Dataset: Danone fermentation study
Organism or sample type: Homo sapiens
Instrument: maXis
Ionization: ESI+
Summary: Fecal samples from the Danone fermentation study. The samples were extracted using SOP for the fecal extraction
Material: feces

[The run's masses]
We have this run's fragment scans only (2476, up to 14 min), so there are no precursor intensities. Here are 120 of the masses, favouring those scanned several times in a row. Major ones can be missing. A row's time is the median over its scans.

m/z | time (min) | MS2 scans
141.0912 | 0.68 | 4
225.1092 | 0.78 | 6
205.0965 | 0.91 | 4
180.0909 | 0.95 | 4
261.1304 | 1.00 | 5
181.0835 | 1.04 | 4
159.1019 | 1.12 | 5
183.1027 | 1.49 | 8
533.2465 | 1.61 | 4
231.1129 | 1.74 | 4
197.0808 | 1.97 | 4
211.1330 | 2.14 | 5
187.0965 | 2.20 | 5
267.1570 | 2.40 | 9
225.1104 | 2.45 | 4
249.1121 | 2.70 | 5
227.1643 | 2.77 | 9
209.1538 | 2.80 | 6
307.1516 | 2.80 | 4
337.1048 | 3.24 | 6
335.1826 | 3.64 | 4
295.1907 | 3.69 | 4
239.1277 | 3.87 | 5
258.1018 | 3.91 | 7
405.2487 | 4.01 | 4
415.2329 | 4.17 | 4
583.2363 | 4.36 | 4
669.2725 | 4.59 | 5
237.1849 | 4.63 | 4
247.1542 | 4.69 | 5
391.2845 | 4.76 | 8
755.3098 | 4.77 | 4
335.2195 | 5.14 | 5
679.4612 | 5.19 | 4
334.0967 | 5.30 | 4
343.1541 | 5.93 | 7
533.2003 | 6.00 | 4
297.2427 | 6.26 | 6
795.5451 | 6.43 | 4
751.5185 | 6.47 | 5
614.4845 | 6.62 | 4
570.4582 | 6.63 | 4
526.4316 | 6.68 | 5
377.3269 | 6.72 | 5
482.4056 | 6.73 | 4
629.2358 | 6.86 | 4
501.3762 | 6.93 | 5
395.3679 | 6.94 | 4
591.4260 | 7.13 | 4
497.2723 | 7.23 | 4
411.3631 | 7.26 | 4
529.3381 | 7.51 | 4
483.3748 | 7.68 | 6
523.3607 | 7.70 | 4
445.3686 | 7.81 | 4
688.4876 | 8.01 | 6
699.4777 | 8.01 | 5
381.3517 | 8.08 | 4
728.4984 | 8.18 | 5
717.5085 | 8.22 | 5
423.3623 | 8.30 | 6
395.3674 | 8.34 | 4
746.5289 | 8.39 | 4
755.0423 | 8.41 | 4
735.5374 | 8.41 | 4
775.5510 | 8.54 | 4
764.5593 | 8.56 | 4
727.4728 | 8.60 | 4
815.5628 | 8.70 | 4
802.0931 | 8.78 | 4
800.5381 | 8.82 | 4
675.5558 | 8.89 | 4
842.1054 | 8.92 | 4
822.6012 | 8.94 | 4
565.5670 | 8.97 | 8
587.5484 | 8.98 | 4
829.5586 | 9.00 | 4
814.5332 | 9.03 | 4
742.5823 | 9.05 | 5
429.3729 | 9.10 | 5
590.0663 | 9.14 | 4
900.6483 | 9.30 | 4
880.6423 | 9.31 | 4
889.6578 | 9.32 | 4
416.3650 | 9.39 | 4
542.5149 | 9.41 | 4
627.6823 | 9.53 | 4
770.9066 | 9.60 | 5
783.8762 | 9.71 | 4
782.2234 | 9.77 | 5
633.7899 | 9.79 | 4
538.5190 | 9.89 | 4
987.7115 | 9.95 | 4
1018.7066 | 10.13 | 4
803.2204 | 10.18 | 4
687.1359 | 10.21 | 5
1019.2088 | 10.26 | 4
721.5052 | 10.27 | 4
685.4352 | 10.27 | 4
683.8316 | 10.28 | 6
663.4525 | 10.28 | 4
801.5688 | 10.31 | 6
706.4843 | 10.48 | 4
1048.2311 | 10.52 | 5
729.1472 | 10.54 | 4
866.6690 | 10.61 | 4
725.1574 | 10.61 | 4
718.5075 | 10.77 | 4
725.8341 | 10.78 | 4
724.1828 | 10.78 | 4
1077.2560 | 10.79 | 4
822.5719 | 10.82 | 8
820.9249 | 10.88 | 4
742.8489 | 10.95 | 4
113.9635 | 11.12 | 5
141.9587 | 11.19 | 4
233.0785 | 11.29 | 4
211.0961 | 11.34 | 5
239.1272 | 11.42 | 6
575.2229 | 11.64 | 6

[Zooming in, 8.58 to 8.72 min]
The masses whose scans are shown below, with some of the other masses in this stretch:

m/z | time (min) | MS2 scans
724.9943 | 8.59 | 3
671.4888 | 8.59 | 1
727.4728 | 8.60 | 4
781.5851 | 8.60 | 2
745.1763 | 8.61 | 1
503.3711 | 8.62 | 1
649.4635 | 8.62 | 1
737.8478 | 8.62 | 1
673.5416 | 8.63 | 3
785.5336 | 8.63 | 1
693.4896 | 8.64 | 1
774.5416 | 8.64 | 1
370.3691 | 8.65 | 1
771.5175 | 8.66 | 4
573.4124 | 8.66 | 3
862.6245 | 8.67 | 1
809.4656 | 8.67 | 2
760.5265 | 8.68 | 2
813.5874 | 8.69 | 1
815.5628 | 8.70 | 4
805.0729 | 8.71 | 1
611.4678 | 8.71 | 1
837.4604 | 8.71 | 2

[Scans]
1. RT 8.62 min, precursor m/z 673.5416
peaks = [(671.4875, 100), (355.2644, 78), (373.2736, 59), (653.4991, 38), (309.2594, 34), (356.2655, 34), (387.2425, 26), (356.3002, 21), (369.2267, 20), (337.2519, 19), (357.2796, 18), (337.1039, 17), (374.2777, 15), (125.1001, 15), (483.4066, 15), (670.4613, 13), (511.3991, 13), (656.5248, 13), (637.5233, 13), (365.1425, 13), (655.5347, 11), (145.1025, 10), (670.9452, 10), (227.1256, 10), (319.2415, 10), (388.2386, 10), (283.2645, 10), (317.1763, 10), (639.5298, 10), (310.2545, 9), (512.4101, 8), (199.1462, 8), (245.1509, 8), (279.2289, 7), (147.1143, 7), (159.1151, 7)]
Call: Best ion formula, uncertain: C42H73O6+.

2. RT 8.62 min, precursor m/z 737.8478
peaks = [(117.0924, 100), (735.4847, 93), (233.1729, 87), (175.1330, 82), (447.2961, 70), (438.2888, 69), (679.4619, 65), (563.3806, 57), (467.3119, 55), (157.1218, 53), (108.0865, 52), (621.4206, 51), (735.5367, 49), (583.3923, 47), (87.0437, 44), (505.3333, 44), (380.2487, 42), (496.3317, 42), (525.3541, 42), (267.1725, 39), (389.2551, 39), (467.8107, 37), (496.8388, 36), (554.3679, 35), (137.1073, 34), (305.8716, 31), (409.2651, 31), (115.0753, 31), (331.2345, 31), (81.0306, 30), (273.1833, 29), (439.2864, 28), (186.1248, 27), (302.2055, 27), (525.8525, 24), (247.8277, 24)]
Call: Fragments with one fitting formula: 137.1073 C8H13N2+, 115.0753 C6H11O2+, 87.0437 C4H7O2+.

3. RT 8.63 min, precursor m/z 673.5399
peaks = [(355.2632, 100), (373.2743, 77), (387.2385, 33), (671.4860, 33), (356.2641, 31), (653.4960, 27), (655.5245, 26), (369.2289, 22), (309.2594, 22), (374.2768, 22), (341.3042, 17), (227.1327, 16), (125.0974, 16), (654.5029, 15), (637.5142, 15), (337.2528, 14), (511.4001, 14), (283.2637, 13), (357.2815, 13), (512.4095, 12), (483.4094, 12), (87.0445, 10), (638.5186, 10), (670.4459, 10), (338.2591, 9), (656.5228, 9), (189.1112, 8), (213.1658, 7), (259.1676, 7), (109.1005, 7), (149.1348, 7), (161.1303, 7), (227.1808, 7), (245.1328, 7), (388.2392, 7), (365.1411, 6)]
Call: The ion is C42H73O6+. This scan alone may not settle the call.

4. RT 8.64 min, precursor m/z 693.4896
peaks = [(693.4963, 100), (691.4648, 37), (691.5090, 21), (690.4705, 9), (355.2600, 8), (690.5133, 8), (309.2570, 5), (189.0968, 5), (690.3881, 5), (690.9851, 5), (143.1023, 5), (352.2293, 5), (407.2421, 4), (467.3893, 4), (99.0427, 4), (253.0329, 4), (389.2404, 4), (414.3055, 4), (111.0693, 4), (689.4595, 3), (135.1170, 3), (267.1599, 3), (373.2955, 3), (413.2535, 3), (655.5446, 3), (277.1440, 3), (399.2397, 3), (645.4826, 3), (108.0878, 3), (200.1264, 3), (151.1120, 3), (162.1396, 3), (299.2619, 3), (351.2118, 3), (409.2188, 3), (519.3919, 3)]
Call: Fragments with one fitting formula: 151.1120 C10H15O+, 135.1170 C10H15+.

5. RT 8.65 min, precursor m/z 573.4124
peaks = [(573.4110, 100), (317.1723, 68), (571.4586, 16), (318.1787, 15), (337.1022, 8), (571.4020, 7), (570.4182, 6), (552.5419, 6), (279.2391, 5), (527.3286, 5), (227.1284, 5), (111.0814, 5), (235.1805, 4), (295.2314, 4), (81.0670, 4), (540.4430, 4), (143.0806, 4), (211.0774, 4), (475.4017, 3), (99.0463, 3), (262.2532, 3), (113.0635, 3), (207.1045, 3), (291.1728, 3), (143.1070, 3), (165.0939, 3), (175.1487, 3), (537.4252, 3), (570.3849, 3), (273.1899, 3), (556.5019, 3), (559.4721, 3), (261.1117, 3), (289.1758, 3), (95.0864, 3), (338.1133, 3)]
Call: Best ion formula, uncertain: C33H58NaO6+. Estimated probability 0.82.
Peak formulas, by exact mass:
143.1070 C8H15O2+
175.1487 C13H19+
227.1284 C12H19O4+
261.1117 C15H17O4+
317.1723 C17H26NaO4+
318.1787 C17H27NaO4+•
573.4110 C33H58NaO6+ (precursor)

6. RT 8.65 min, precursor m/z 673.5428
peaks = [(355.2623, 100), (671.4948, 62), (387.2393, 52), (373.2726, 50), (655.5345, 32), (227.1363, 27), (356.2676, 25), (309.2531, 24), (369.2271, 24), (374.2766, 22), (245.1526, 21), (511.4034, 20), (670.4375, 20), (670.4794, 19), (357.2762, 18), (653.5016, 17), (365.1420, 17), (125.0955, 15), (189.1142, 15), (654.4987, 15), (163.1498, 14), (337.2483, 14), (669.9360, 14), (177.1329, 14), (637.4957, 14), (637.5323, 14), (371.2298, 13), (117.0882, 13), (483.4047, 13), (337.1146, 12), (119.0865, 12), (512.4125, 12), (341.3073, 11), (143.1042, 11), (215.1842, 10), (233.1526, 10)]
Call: [M+H]+ of C42H72O6; a weak lead is CCCCCCCCC=CCCCCCCCC(=O)OC1CCC2(C)C(C1)CC(O)C1C2CC(O)C2(C)C(C(C)CCC(=O)O)CCC12 or something close to it.

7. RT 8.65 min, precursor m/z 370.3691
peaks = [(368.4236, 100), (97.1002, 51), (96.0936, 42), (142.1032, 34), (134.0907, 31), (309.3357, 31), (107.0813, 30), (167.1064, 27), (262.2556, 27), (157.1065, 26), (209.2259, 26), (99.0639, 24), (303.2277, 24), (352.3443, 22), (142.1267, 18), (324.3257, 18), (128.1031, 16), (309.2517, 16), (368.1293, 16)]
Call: Precursor loses C2H6O to 324.3257. Fragments with one fitting formula: 107.0813 C3H11N2O2+.

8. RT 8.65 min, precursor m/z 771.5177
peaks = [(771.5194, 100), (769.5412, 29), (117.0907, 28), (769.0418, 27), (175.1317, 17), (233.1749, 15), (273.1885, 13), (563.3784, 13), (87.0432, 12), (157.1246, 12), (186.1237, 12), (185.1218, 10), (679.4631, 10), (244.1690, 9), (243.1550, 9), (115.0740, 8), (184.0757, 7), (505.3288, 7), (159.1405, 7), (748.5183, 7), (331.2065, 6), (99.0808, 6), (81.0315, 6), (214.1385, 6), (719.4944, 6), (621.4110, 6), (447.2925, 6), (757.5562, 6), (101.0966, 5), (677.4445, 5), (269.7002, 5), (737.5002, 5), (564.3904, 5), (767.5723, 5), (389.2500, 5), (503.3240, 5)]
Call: Best ion formula, uncertain: C42H76O10P+. The call may need more than this one scan.

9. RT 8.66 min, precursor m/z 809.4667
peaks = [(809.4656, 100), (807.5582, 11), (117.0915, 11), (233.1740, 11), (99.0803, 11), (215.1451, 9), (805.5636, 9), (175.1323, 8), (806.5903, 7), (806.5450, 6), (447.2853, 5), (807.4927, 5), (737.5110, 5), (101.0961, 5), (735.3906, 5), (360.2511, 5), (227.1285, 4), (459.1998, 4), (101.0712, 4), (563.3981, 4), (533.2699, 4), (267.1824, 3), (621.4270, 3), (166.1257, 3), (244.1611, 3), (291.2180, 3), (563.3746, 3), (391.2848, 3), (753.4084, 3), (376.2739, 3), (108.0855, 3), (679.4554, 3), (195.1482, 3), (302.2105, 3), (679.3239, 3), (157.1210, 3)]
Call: Best ion formula, uncertain: C43H69O14+. This scan alone may not settle the call.

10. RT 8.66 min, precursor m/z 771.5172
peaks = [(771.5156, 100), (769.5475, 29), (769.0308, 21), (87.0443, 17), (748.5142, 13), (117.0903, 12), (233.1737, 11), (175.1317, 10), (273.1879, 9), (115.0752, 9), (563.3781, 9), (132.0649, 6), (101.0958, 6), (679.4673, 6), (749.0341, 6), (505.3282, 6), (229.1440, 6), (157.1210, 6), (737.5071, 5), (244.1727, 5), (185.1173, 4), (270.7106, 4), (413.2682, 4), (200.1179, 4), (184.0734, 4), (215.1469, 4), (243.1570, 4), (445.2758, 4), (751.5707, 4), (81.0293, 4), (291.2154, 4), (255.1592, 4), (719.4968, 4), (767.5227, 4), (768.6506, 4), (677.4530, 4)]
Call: Fragments with one fitting formula: 132.0649 C5H10NO3+, 115.0752 C6H11O2+, 87.0443 C4H7O2+.

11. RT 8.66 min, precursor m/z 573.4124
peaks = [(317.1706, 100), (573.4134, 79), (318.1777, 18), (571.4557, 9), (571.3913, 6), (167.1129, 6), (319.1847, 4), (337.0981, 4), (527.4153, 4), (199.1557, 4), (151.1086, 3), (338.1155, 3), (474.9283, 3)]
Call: Best ion formula, uncertain: C35H57O6+. This scan alone may not settle the call. Much of the strong signal is not assigned to this ion.

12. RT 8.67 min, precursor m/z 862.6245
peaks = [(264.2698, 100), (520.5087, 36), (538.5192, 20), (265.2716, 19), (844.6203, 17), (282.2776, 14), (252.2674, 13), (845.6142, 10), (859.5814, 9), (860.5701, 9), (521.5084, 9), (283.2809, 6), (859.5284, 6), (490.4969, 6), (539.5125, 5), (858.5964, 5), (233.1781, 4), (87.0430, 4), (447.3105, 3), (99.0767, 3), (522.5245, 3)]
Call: The ion is C46H88NO13+. This scan alone may not settle the call.

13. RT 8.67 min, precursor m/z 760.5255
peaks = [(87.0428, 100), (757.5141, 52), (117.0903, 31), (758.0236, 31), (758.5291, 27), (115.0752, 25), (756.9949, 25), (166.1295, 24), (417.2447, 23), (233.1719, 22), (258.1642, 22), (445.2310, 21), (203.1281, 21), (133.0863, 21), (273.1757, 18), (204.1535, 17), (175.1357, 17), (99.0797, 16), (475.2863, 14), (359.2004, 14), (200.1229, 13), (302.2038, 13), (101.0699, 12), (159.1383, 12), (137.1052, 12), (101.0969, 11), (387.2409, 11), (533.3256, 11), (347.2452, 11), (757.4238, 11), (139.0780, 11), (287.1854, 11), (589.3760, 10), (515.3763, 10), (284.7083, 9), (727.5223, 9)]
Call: Fragments with one fitting formula: 159.1383 C9H19O2+, 133.0863 C6H13O3+, 115.0752 C6H11O2+. Commonly read as 133.0863 (polyethylene glycol unit), though other structures fit.

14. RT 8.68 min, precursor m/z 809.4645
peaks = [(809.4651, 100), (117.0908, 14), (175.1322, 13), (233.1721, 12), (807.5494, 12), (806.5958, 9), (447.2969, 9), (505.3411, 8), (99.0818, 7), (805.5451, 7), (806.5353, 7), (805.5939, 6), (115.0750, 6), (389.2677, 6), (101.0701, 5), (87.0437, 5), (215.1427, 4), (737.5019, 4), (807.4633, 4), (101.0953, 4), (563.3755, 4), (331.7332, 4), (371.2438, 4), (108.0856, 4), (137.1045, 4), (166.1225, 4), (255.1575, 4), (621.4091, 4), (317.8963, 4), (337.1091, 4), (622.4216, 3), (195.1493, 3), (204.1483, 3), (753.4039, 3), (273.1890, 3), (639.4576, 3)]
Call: Best ion formula, uncertain: C43H69O14+. This scan alone may not settle the call.

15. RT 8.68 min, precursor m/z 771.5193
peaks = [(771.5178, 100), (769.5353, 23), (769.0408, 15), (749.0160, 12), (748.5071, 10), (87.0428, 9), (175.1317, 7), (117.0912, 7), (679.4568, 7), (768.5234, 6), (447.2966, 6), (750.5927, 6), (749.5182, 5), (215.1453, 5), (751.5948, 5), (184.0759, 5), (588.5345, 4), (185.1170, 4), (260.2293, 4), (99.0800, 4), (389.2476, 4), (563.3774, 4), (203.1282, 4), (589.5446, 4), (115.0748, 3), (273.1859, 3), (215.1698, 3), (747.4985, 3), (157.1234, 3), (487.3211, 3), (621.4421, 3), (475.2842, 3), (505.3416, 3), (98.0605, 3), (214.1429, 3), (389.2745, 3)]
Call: Fragments with one fitting formula: 117.0912 C6H13O2+, 98.0605 C5H8NO+.

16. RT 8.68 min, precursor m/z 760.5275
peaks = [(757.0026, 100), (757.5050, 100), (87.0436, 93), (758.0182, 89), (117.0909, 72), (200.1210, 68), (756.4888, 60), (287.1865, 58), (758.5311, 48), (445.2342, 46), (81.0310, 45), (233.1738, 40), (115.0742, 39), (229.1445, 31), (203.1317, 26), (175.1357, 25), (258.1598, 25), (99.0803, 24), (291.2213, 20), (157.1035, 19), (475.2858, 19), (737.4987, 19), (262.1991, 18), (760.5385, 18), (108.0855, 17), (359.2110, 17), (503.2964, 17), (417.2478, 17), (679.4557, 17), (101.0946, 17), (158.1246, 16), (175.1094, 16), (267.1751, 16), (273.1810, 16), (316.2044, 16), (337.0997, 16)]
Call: Fragments with one fitting formula: 117.0909 C6H13O2+, 99.0803 C6H11O+, 87.0436 C4H7O2+.

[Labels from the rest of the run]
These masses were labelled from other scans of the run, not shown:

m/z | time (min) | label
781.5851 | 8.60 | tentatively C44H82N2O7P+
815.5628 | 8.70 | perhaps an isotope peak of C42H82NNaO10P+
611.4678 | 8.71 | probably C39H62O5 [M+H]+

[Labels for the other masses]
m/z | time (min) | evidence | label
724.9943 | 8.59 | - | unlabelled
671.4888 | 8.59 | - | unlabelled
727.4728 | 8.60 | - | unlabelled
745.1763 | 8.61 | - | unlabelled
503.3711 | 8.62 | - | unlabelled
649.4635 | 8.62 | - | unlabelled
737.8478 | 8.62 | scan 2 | unlabelled
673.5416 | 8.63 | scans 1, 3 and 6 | tentatively CCCCCCCCC=CCCCCCCCC(=O)OC1CCC2(C)C(C1)CC(O)C1C2CC(O)C2(C)C(C(C)CCC(=O)O)CCC12 or an isomer, C42H72O6 [M+H]+
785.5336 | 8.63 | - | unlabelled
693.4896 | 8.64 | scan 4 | unlabelled
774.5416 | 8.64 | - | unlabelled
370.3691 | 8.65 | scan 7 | unlabelled
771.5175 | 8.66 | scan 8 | tentatively C42H76O10P+
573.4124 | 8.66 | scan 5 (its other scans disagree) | tentatively C33H58NaO6+
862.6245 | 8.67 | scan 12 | probably C46H88NO13+
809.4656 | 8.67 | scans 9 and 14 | tentatively C43H69O14+
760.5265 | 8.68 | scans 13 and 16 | unlabelled
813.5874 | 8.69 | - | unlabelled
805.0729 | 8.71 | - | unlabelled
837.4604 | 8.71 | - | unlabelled